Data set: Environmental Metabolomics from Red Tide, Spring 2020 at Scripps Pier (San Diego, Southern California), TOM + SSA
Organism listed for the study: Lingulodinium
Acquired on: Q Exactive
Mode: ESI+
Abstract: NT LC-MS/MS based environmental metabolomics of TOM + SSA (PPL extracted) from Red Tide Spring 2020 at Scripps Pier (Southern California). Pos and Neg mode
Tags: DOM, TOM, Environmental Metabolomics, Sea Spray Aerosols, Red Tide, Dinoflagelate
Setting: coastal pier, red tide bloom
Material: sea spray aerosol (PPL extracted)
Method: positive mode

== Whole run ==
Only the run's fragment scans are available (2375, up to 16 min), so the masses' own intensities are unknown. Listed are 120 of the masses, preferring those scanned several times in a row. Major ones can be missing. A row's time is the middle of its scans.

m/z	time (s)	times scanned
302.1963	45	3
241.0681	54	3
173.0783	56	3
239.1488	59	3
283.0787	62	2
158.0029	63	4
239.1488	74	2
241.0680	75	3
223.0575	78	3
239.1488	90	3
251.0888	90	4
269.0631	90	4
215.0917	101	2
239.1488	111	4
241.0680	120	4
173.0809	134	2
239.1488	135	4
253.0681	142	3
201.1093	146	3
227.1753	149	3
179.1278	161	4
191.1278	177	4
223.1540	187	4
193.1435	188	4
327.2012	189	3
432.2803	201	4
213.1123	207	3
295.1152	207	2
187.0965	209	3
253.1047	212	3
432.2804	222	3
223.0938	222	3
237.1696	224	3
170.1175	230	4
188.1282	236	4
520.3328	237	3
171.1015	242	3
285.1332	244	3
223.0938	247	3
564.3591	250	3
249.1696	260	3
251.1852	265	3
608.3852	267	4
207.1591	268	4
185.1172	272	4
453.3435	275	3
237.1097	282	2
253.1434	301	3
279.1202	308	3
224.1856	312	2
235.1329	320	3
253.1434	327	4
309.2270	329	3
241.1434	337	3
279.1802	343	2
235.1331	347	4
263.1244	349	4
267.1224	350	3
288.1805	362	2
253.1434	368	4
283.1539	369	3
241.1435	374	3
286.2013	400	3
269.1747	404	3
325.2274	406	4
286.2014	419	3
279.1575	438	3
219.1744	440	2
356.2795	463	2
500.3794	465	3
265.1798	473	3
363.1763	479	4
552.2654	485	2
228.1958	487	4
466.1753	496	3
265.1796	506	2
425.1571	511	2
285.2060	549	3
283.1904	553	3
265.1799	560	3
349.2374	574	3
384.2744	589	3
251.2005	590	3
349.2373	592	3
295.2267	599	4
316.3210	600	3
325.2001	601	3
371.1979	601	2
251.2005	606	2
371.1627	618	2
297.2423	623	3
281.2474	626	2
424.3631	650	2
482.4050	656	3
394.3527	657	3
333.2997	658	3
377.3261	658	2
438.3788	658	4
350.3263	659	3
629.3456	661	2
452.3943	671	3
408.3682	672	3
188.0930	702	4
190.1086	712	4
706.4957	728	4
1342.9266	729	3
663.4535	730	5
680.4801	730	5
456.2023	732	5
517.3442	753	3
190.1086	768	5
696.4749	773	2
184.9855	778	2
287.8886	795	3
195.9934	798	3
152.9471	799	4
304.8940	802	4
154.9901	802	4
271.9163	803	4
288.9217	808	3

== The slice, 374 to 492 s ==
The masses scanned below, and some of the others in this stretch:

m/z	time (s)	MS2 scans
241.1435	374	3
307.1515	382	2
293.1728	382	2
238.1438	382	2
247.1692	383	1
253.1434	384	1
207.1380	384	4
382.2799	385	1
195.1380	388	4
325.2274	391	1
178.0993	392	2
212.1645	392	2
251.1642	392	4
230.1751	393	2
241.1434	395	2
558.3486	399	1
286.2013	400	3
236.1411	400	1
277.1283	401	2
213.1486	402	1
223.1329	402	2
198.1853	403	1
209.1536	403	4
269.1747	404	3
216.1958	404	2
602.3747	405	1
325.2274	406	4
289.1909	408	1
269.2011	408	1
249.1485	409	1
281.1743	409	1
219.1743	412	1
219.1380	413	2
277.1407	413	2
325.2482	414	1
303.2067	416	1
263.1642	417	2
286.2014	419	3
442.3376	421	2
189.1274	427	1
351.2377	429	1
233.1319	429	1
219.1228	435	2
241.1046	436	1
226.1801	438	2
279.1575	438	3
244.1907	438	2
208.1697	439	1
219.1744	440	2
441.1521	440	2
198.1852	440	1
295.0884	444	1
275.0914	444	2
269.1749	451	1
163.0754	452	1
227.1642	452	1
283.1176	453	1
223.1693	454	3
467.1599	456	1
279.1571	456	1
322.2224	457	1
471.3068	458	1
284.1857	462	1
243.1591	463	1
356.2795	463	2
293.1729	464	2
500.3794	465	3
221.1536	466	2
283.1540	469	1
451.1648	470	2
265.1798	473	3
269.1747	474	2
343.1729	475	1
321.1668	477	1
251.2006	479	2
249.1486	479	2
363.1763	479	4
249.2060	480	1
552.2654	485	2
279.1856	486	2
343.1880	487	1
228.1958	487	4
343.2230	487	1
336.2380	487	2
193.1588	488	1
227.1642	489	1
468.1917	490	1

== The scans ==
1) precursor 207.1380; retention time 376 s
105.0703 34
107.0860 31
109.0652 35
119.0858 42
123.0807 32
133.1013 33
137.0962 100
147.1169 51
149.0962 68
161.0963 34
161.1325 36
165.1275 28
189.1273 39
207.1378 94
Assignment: Ion formula C13H19O2+; adduct and structure open.
Fragment ions: 105.0703: C8H9+ | 107.0860: C8H11+ | 109.0652: C7H9O+ | 119.0858: C9H11+ | 147.1169: C11H15+ | 149.0962: C10H13O+ | 161.0963: C11H13O+ | 161.1325: C12H17+ | 165.1275: C11H17O+ | 189.1273: C13H17O+ | 207.1378: C13H19O2+ precursor

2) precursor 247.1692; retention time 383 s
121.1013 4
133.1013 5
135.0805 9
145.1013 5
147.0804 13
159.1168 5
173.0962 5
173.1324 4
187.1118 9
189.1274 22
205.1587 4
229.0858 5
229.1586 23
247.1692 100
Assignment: Ion formula C16H23O2+; adduct and structure open.
Fragment ions: 145.1013: C11H13+ | 147.0804: C10H11O+ | 159.1168: C12H15+ | 173.0962: C12H13O+ | 173.1324: C13H17+ | 187.1118: C13H15O+ | 189.1274: C13H17O+ | 205.1587: C14H21O+ | 229.1586: C16H21O+ | 247.1692: C16H23O2+ precursor
Ranked candidates for C16H22O2 [M+H]+: CC(=O)C=C(C)C=CC1C(C)=CC(=O)CC1(C)C (0.06) | 10-butyl-2-methyltricyclo[6.3.0.01,5]undec-10-ene-3,7-dione, CCCCC1=CC23C(CC(=O)C2C)CC(=O)C3C1 (0.05) | not listed (0.89)

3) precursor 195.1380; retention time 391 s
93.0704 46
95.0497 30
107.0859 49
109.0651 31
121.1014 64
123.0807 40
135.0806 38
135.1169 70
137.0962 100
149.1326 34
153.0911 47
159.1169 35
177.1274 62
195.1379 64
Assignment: Ion formula C12H19O2+; adduct and structure open.
Fragment ions: 93.0704: C7H9+ | 95.0497: C6H7O+ | 107.0859: C8H11+ | 109.0651: C7H9O+ | 135.1169: C10H15+ | 149.1326: C11H17+ | 153.0911: C9H13O2+ | 159.1169: C12H15+ | 177.1274: C12H17O+ | 195.1379: C12H19O2+ precursor

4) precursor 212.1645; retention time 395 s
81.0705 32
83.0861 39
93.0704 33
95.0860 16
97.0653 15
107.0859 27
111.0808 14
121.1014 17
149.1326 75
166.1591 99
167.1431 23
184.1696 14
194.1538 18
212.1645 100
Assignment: Ion formula C12H22NO2+; adduct and structure open.
Fragment ions: 81.0705: C6H9+ | 83.0861: C6H11+ | 93.0704: C7H9+ | 95.0860: C7H11+ | 97.0653: C6H9O+ | 107.0859: C8H11+ | 111.0808: C7H11O+ | 149.1326: C11H17+ | 166.1591: C11H20N+ | 167.1431: C11H19O+ | 184.1696: C11H22NO+ | 194.1538: C12H20NO+ | 212.1645: C12H22NO2+ precursor

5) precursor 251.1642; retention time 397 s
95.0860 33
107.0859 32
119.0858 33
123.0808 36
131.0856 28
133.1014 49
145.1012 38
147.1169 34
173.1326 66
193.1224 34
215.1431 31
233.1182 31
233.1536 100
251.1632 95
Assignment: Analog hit: artemisinin | CC1CCC2C(C)C(=O)OC3OC4(C)CCC1C32OO4 | [M+H-H2O]+ | delta -13.9793 | +H2 -O. Ion formula C15H23O3+. The scaffold is a hypothesis.
Fragment ions: 95.0860: C7H11+ | 107.0859: C8H11+ | 119.0858: C9H11+ | 131.0856: C10H11+ | 145.1012: C11H13+ | 147.1169: C11H15+ | 173.1326: C13H17+ | 193.1224: C12H17O2+ | 215.1431: C15H19O+ | 233.1536: C15H21O2+ | 251.1632: C15H23O3+ precursor

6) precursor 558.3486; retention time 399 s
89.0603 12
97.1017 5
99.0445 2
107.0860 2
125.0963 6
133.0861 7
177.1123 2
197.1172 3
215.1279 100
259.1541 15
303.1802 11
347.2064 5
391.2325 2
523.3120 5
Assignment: Likely formula C25H48O12 ([M+NH4]+, ion C25H52NO12+).
Fragment ions: 89.0603: C4H9O2+ | 97.1017: C7H13+ | 125.0963: C8H13O+ | 215.1279: C11H19O4+ | 259.1541: C13H23O5+ | 303.1802: C15H27O6+ | 523.3120: C25H47O11+
Ranked candidates for C25H48O12 [M+NH4]+: O=C(O)CCCCCCCC(=O)OCCOCCOCCOCCOCCOCCOCCOCCO (in silico) (0.13) | O=C(CCCCCCCC(=O)OCCOCCOCCOCCO)OCCOCCOCCOCCO (in silico) (0.09) | not listed (0.78)

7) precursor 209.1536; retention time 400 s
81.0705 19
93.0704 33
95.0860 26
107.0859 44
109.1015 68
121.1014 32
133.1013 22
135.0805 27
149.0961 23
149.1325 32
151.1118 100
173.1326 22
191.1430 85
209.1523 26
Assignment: Ion formula C13H21O2+; adduct and structure open.
Fragment ions: 81.0705: C6H9+ | 93.0704: C7H9+ | 95.0860: C7H11+ | 107.0859: C8H11+ | 109.1015: C8H13+ | 149.0961: C10H13O+ | 149.1325: C11H17+ | 151.1118: C10H15O+ | 173.1326: C13H17+ | 191.1430: C13H19O+ | 209.1523: C13H21O2+ precursor

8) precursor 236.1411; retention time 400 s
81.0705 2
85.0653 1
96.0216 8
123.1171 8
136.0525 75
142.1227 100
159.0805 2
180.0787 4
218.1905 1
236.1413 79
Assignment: Ion formula C12H23KNO+; adduct and structure open. This ion alone may not settle the call.
Fragment ions: 96.0216: C3H7KN+ | 123.1171: C9H15+ | 136.0525: C6H11KN+ | 142.1227: C8H16NO+ | 236.1413: C12H23KNO+ precursor

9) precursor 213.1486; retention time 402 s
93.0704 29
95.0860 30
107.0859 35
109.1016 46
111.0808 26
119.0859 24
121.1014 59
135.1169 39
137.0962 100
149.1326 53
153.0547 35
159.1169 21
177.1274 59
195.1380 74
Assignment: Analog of 5-Dodecanolide (CCCCCCCC1CCCC(=O)O1); mass difference +13.9793, +O -H2. Likely C12H20O3, observed as [M+H]+. The formula is firmer than the structure.
Fragment ions: 93.0704: C7H9+ | 95.0860: C7H11+ | 107.0859: C8H11+ | 109.1016: C8H13+ | 111.0808: C7H11O+ | 135.1169: C10H15+ | 177.1274: C12H17O+ | 195.1380: C12H19O2+

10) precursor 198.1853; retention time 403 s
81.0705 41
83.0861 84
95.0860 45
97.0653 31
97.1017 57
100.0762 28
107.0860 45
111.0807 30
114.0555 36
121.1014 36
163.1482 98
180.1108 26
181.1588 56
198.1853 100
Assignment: Ion formula C12H24NO+; adduct and structure open.
Fragment ions: 81.0705: C6H9+ | 83.0861: C6H11+ | 95.0860: C7H11+ | 97.0653: C6H9O+ | 97.1017: C7H13+ | 100.0762: C5H10NO+ | 107.0860: C8H11+ | 111.0807: C7H11O+ | 163.1482: C12H19+ | 181.1588: C12H21O+ | 198.1853: C12H24NO+ precursor

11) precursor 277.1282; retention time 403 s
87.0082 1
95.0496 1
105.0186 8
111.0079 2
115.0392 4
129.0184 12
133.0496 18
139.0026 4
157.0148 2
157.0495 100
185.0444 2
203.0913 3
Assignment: Putatively Triethyl citrate (C12H20O7, [M+H]+): CCOC(=O)CC(O)(CC(=O)OCC)C(=O)OCC. Class: Organic acids and derivatives / Carboxylic acids and derivatives.
Fragment ions: 87.0082: C3H3O3+ | 105.0186: C3H5O4+ | 111.0079: C5H3O3+ | 115.0392: C5H7O3+ | 129.0184: C5H5O4+ | 133.0496: C5H9O4+ | 157.0495: C7H9O4+ | 203.0913: C9H15O5+

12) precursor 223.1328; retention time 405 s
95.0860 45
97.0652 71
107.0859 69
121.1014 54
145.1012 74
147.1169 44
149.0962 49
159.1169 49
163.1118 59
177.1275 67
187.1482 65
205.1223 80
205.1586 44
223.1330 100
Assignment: Ion formula C13H19O3+; adduct and structure open.
Fragment ions: 95.0860: C7H11+ | 97.0652: C6H9O+ | 107.0859: C8H11+ | 145.1012: C11H13+ | 147.1169: C11H15+ | 149.0962: C10H13O+ | 159.1169: C12H15+ | 163.1118: C11H15O+ | 177.1275: C12H17O+ | 205.1223: C13H17O2+ | 223.1330: C13H19O3+ precursor

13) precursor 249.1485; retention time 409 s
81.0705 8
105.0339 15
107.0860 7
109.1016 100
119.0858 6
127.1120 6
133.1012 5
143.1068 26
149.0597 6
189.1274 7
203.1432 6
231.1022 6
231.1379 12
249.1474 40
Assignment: Ion formula C15H21O3+; adduct and structure open.
Fragment ions: 81.0705: C6H9+ | 105.0339: C7H5O+ | 107.0860: C8H11+ | 109.1016: C8H13+ | 119.0858: C9H11+ | 127.1120: C8H15O+ | 143.1068: C8H15O2+ | 149.0597: C9H9O2+ | 189.1274: C13H17O+ | 203.1432: C14H19O+ | 231.1379: C15H19O2+ | 249.1474: C15H21O3+ precursor

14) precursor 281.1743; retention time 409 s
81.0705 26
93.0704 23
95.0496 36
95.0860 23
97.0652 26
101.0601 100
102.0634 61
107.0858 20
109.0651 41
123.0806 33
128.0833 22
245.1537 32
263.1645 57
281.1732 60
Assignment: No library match. No formula scored well. Precursor loses H2O to 263.1645, 2 H2O to 245.1537. Low-mass fragments fit 109.0651 C7H9O+, 107.0858 C8H11+, 101.0601 C5H9O2+, 97.0652 C6H9O+, 95.0860 C7H11+, 95.0496 C6H7O+, 93.0704 C7H9+, 81.0705 C6H9+.

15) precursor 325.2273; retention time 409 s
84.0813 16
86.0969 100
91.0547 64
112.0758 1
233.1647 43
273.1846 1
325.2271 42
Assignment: [M]+ of Denatonium (C21H29N2O); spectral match. CC[N+](CC)(CC(=O)Nc1c(C)cccc1C)Cc1ccccc1. Belongs to Organic acids and derivatives / Carboxylic acids and derivatives.
Fragment ions: 84.0813: C5H10N+ | 86.0969: C5H12N+ | 91.0547: C7H7+ benzyl/tropylium | 112.0758: C6H10NO+ | 233.1647: C14H21N2O+ | 325.2271: C21H29N2O+ precursor

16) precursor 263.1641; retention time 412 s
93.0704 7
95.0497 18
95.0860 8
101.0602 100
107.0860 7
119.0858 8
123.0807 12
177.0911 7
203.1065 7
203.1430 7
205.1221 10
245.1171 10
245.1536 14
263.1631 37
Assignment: Ion formula C16H23O3+; adduct and structure open.
Fragment ions: 93.0704: C7H9+ | 95.0497: C6H7O+ | 95.0860: C7H11+ | 101.0602: C5H9O2+ | 107.0860: C8H11+ | 119.0858: C9H11+ | 177.0911: C11H13O2+ | 203.1065: C13H15O2+ | 203.1430: C14H19O+ | 205.1221: C13H17O2+ | 245.1536: C16H21O2+ | 263.1631: C16H23O3+ precursor

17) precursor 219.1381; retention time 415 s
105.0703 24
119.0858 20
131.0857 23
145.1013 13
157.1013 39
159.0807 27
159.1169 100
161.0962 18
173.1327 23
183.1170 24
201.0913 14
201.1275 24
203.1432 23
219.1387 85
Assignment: Ion formula C14H19O2+; adduct and structure open.
Fragment ions: 105.0703: C8H9+ | 119.0858: C9H11+ | 131.0857: C10H11+ | 145.1013: C11H13+ | 157.1013: C12H13+ | 159.0807: C11H11O+ | 159.1169: C12H15+ | 161.0962: C11H13O+ | 173.1327: C13H17+ | 183.1170: C14H15+ | 201.1275: C14H17O+ | 219.1387: C14H19O2+ precursor

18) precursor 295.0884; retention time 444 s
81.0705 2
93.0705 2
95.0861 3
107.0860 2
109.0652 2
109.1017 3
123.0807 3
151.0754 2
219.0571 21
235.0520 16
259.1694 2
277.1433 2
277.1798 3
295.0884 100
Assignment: Best ion formula, uncertain: C18H16O2P+.

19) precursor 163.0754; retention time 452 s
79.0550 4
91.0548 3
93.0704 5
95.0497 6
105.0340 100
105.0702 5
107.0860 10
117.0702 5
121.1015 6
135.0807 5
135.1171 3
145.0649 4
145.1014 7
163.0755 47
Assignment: Ion formula C10H11O2+; adduct and structure open.
Fragment ions: 93.0704: C7H9+ | 95.0497: C6H7O+ | 105.0340: C7H5O+ | 105.0702: C8H9+ | 107.0860: C8H11+ | 117.0702: C9H9+ | 163.0755: C10H11O2+ precursor

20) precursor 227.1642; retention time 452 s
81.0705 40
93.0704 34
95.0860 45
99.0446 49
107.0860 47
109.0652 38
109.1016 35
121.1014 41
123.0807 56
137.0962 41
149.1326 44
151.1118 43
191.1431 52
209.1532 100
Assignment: Likely formula C13H22O3 ([M+H]+, ion C13H23O3+).
Fragment ions: 81.0705: C6H9+ | 93.0704: C7H9+ | 95.0860: C7H11+ | 99.0446: C5H7O2+ | 107.0860: C8H11+ | 109.0652: C7H9O+ | 109.1016: C8H13+ | 149.1326: C11H17+ | 151.1118: C10H15O+ | 191.1431: C13H19O+ | 209.1532: C13H21O2+

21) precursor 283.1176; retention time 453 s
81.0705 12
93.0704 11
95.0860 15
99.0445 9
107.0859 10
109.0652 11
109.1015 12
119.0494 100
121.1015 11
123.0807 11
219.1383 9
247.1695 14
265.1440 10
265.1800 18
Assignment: Ion formula C14H19O6+; adduct and structure open.
Fragment ions: 81.0705: C6H9+ | 93.0704: C7H9+ | 95.0860: C7H11+ | 99.0445: C5H7O2+ | 107.0859: C8H11+ | 109.0652: C7H9O+ | 109.1015: C8H13+ | 119.0494: C8H7O+

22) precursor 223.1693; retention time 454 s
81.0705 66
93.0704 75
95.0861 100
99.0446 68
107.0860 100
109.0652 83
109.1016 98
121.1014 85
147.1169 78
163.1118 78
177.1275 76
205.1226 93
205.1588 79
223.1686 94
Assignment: Ion formula C14H23O2+; adduct and structure open.
Fragment ions: 81.0705: C6H9+ | 93.0704: C7H9+ | 95.0861: C7H11+ | 99.0446: C5H7O2+ | 107.0860: C8H11+ | 109.0652: C7H9O+ | 109.1016: C8H13+ | 147.1169: C11H15+ | 163.1118: C11H15O+ | 177.1275: C12H17O+ | 205.1588: C14H21O+ | 223.1686: C14H23O2+ precursor

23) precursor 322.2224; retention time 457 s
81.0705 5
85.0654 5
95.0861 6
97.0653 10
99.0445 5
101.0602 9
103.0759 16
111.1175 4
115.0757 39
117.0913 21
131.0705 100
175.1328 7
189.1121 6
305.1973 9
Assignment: Likely formula C15H28O6 ([M+NH4]+, ion C15H32NO6+).
Fragment ions: 81.0705: C6H9+ | 85.0654: C5H9O+ | 95.0861: C7H11+ | 97.0653: C6H9O+ | 99.0445: C5H7O2+ | 101.0602: C5H9O2+ | 103.0759: C5H11O2+ | 111.1175: C8H15+ | 115.0757: C6H11O2+ | 117.0913: C6H13O2+ | 131.0705: C6H11O3+ | 175.1328: C9H19O3+ | 189.1121: C9H17O4+ | 305.1973: C15H29O6+

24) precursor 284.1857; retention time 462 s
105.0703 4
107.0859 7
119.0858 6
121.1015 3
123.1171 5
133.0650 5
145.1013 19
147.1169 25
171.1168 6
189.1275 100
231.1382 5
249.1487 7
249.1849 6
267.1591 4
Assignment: Ion formula C15H26NO4+; adduct and structure open.
Fragment ions: 107.0859: C8H11+ | 119.0858: C9H11+ | 123.1171: C9H15+ | 133.0650: C9H9O+ | 145.1013: C11H13+ | 147.1169: C11H15+ | 171.1168: C13H15+ | 189.1275: C13H17O+ | 231.1382: C15H19O2+ | 249.1487: C15H21O3+

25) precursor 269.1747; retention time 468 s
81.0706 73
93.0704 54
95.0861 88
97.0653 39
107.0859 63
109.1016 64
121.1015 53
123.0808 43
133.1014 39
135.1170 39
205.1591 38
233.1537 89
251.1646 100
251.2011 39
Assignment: Ion formula C15H25O4+; adduct and structure open.
Fragment ions: 81.0706: C6H9+ | 93.0704: C7H9+ | 95.0861: C7H11+ | 97.0653: C6H9O+ | 107.0859: C8H11+ | 109.1016: C8H13+ | 135.1170: C10H15+ | 205.1591: C14H21O+ | 233.1537: C15H21O2+ | 251.1646: C15H23O3+

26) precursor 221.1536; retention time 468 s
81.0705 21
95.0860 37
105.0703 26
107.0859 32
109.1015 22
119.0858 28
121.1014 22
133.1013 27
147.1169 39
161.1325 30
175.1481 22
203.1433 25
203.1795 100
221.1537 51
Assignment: Ion formula C14H21O2+; adduct and structure open.
Fragment ions: 81.0705: C6H9+ | 95.0860: C7H11+ | 105.0703: C8H9+ | 107.0859: C8H11+ | 109.1015: C8H13+ | 119.0858: C9H11+ | 147.1169: C11H15+ | 161.1325: C12H17+ | 175.1481: C13H19+ | 203.1433: C14H19O+ | 221.1537: C14H21O2+ precursor

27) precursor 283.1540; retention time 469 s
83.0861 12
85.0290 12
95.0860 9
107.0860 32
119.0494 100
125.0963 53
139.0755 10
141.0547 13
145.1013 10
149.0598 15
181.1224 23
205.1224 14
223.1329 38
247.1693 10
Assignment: Ion formula C15H23O5+; adduct and structure open.
Fragment ions: 83.0861: C6H11+ | 85.0290: C4H5O2+ | 95.0860: C7H11+ | 107.0860: C8H11+ | 119.0494: C8H7O+ | 125.0963: C8H13O+ | 139.0755: C8H11O2+ | 141.0547: C7H9O3+ | 145.1013: C11H13+ | 149.0598: C9H9O2+ | 181.1224: C11H17O2+ | 205.1224: C13H17O2+ | 223.1329: C13H19O3+

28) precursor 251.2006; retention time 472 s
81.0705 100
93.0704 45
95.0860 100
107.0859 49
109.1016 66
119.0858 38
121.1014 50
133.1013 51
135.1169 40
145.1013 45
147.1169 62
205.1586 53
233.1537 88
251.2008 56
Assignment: Ion formula C16H27O2+; adduct and structure open.
Fragment ions: 81.0705: C6H9+ | 93.0704: C7H9+ | 95.0860: C7H11+ | 107.0859: C8H11+ | 109.1016: C8H13+ | 119.0858: C9H11+ | 135.1169: C10H15+ | 147.1169: C11H15+ | 205.1586: C14H21O+ | 251.2008: C16H27O2+ precursor

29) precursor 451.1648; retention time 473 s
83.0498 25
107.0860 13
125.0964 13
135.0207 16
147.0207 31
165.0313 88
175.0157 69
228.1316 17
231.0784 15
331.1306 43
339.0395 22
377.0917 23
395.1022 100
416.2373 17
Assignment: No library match. Formula candidates: C19H33O8P2+ 0.23. Precursor loses C4H8 to 395.1022. Low-mass fragments fit 125.0964 C8H13O+, 107.0860 C8H11+, 83.0498 C5H7O+.

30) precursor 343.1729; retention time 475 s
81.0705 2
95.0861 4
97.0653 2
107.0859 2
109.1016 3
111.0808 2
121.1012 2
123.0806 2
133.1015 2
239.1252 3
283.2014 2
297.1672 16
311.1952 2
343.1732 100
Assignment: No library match. Formula candidates: C21H27O2S+ 0.33; C15H28NaO7+ 0.20. Precursor loses CH2O2 to 297.1672. Low-mass fragments fit 111.0808 C7H11O+, 109.1016 C8H13+, 107.0859 C8H11+, 97.0653 C6H9O+, 95.0861 C7H11+, 81.0705 C6H9+.

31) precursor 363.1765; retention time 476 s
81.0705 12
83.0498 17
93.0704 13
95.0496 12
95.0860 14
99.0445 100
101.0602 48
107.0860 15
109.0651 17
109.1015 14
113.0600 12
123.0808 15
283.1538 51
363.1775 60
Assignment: Best ion formula, uncertain: C18H28NaO6+. This ion alone may not settle the call.
Fragment ions: 81.0705: C6H9+ | 83.0498: C5H7O+ | 93.0704: C7H9+ | 95.0496: C6H7O+ | 95.0860: C7H11+ | 99.0445: C5H7O2+ | 101.0602: C5H9O2+ | 107.0860: C8H11+ | 109.0651: C7H9O+ | 109.1015: C8H13+ | 113.0600: C6H9O2+ | 283.1538: C15H23O5+ | 363.1775: C18H28NaO6+ precursor

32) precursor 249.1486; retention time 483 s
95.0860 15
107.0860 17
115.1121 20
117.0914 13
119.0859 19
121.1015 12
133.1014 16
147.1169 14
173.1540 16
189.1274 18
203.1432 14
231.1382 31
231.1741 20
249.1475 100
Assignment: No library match. No formula scored well. Precursor loses H2O to 231.1382, CH2O2 to 203.1432, C2H4O2 to 189.1274. Low-mass fragments fit 173.1540 C10H21O2+, 147.1169 C11H15+, 119.0859 C9H11+, 117.0914 C6H13O2+, 115.1121 C7H15O+, 107.0860 C8H11+, 95.0860 C7H11+.

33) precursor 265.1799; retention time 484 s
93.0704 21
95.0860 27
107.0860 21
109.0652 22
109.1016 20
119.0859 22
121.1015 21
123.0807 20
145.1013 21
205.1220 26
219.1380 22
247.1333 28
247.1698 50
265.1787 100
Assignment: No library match. No formula scored well. Precursor loses H2O to 247.1698, C2H6O to 219.1380. Low-mass fragments fit 145.1013 C11H13+, 119.0859 C9H11+, 109.1016 C8H13+, 109.0652 C7H9O+, 107.0860 C8H11+, 95.0860 C7H11+, 93.0704 C7H9+.

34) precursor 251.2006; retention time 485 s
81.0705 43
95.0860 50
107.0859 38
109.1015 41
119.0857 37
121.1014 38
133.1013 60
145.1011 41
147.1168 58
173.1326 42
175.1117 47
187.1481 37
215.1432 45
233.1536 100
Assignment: Likely formula C16H26O2 ([M+H]+, ion C16H27O2+).
Fragment ions: 81.0705: C6H9+ | 95.0860: C7H11+ | 107.0859: C8H11+ | 109.1015: C8H13+ | 119.0857: C9H11+ | 147.1168: C11H15+ | 173.1326: C13H17+ | 187.1481: C14H19+

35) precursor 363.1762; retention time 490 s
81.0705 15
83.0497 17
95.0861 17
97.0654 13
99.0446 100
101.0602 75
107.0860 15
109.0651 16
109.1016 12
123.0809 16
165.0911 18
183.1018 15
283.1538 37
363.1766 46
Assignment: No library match. No formula scored well. Low-mass fragments fit 109.1016 C8H13+, 109.0651 C7H9O+, 107.0860 C8H11+, 101.0602 C5H9O2+, 99.0446 C5H7O2+, 97.0654 C6H9O+, 95.0861 C7H11+, 83.0497 C5H7O+, 81.0705 C6H9+.

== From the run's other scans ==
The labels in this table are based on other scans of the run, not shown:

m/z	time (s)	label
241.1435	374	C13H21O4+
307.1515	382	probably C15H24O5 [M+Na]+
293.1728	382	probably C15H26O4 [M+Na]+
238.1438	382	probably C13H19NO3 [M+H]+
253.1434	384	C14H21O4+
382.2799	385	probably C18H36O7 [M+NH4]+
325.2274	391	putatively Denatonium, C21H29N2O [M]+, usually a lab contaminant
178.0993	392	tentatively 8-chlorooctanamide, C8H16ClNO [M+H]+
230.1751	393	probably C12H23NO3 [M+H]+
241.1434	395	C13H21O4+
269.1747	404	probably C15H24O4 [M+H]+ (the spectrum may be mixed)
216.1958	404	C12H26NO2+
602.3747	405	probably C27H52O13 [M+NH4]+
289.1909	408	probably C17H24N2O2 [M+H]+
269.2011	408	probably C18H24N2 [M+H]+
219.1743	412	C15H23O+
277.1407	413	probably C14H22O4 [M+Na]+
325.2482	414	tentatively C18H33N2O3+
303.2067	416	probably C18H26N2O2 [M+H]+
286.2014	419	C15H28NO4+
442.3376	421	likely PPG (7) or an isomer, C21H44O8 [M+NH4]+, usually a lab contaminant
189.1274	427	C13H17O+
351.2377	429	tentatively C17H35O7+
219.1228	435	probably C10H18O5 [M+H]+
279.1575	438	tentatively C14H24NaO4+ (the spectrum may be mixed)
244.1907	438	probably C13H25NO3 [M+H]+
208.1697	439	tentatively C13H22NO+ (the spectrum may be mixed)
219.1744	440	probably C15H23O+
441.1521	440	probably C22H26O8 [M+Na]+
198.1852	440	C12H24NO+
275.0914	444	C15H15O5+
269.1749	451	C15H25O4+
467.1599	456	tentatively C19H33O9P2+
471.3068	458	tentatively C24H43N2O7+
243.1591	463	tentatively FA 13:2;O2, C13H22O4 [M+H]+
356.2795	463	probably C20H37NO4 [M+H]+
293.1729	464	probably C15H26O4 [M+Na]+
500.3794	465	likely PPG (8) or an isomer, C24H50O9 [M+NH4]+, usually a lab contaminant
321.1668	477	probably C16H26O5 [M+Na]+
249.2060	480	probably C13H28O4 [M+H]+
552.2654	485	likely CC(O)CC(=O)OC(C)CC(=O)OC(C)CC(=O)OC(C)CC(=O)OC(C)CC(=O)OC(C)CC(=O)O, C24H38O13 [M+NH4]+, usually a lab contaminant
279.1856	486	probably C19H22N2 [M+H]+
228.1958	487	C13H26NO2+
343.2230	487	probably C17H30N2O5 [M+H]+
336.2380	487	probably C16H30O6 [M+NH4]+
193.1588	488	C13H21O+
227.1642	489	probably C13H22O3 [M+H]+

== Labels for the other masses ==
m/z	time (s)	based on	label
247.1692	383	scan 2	C16H23O2+
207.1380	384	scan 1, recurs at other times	C13H19O2+ (perhaps background, or a peak's tail)
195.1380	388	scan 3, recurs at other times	C12H19O2+ (perhaps background, or a peak's tail)
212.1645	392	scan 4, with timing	probably [M+H-H2O]+ of the molecule that gives 230.1751 (C12H23NO3)
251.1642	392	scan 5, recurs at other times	C15H23O3+ (perhaps background, or a peak's tail)
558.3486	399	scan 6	probably C25H48O12 [M+NH4]+
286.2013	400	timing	probably [M+NH4]+ of the molecule that gives 269.1747 (C15H24O4)
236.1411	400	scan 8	probably C12H23KNO+
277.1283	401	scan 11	putatively Triethyl citrate, C12H20O7 [M+H]+, usually a lab contaminant
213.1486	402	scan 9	probably C12H20O3 [M+H]+
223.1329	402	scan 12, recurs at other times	C13H19O3+ (perhaps background, or a peak's tail)
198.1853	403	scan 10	C12H24NO+
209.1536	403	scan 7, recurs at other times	C13H21O2+ (perhaps background, or a peak's tail)
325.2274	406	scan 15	putatively Denatonium, C21H29N2O [M]+, usually a lab contaminant
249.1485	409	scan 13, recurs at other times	C15H21O3+ (perhaps background, or a peak's tail)
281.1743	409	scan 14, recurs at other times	no label (perhaps background, or a peak's tail)
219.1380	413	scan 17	C14H19O2+
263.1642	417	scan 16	C16H23O3+
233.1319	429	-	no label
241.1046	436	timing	probably [M+Na]+ of the molecule that gives 219.1228 (C10H18O5)
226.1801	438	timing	probably [M+H-H2O]+ of the molecule that gives 244.1907 (C13H25NO3)
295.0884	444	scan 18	tentatively C18H16O2P+
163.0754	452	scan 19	C10H11O2+
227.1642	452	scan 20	probably C13H22O3 [M+H]+
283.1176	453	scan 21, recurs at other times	C14H19O6+ (perhaps background, or a peak's tail)
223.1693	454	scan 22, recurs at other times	C14H23O2+ (perhaps background, or a peak's tail)
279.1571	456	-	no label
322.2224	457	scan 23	probably C15H28O6 [M+NH4]+
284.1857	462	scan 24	C15H26NO4+
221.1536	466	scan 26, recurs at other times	C14H21O2+ (perhaps background, or a peak's tail)
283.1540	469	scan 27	C15H23O5+
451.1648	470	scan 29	no label
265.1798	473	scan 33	no label
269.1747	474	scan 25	C15H25O4+
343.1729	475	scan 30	no label
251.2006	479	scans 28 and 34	probably C16H26O2 [M+H]+
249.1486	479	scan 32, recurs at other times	no label (perhaps background, or a peak's tail)
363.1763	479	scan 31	tentatively C18H28NaO6+
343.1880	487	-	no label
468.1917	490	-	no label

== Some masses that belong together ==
- At 393 s, 2 masses probably come from one molecule, C12H23NO3: 230.1751 [M+H]+ and 212.1645 [M+H-H2O]+.
- At 404 s, 2 masses probably come from one molecule, C15H24O4: 269.1747 [M+H]+ and 286.2013 [M+NH4]+.
- At 435 s, 2 masses probably come from one molecule, C10H18O5: 219.1228 [M+H]+ and 241.1046 [M+Na]+.
- At 438 s, 2 masses probably come from one molecule, C13H25NO3: 244.1907 [M+H]+ and 226.1801 [M+H-H2O]+.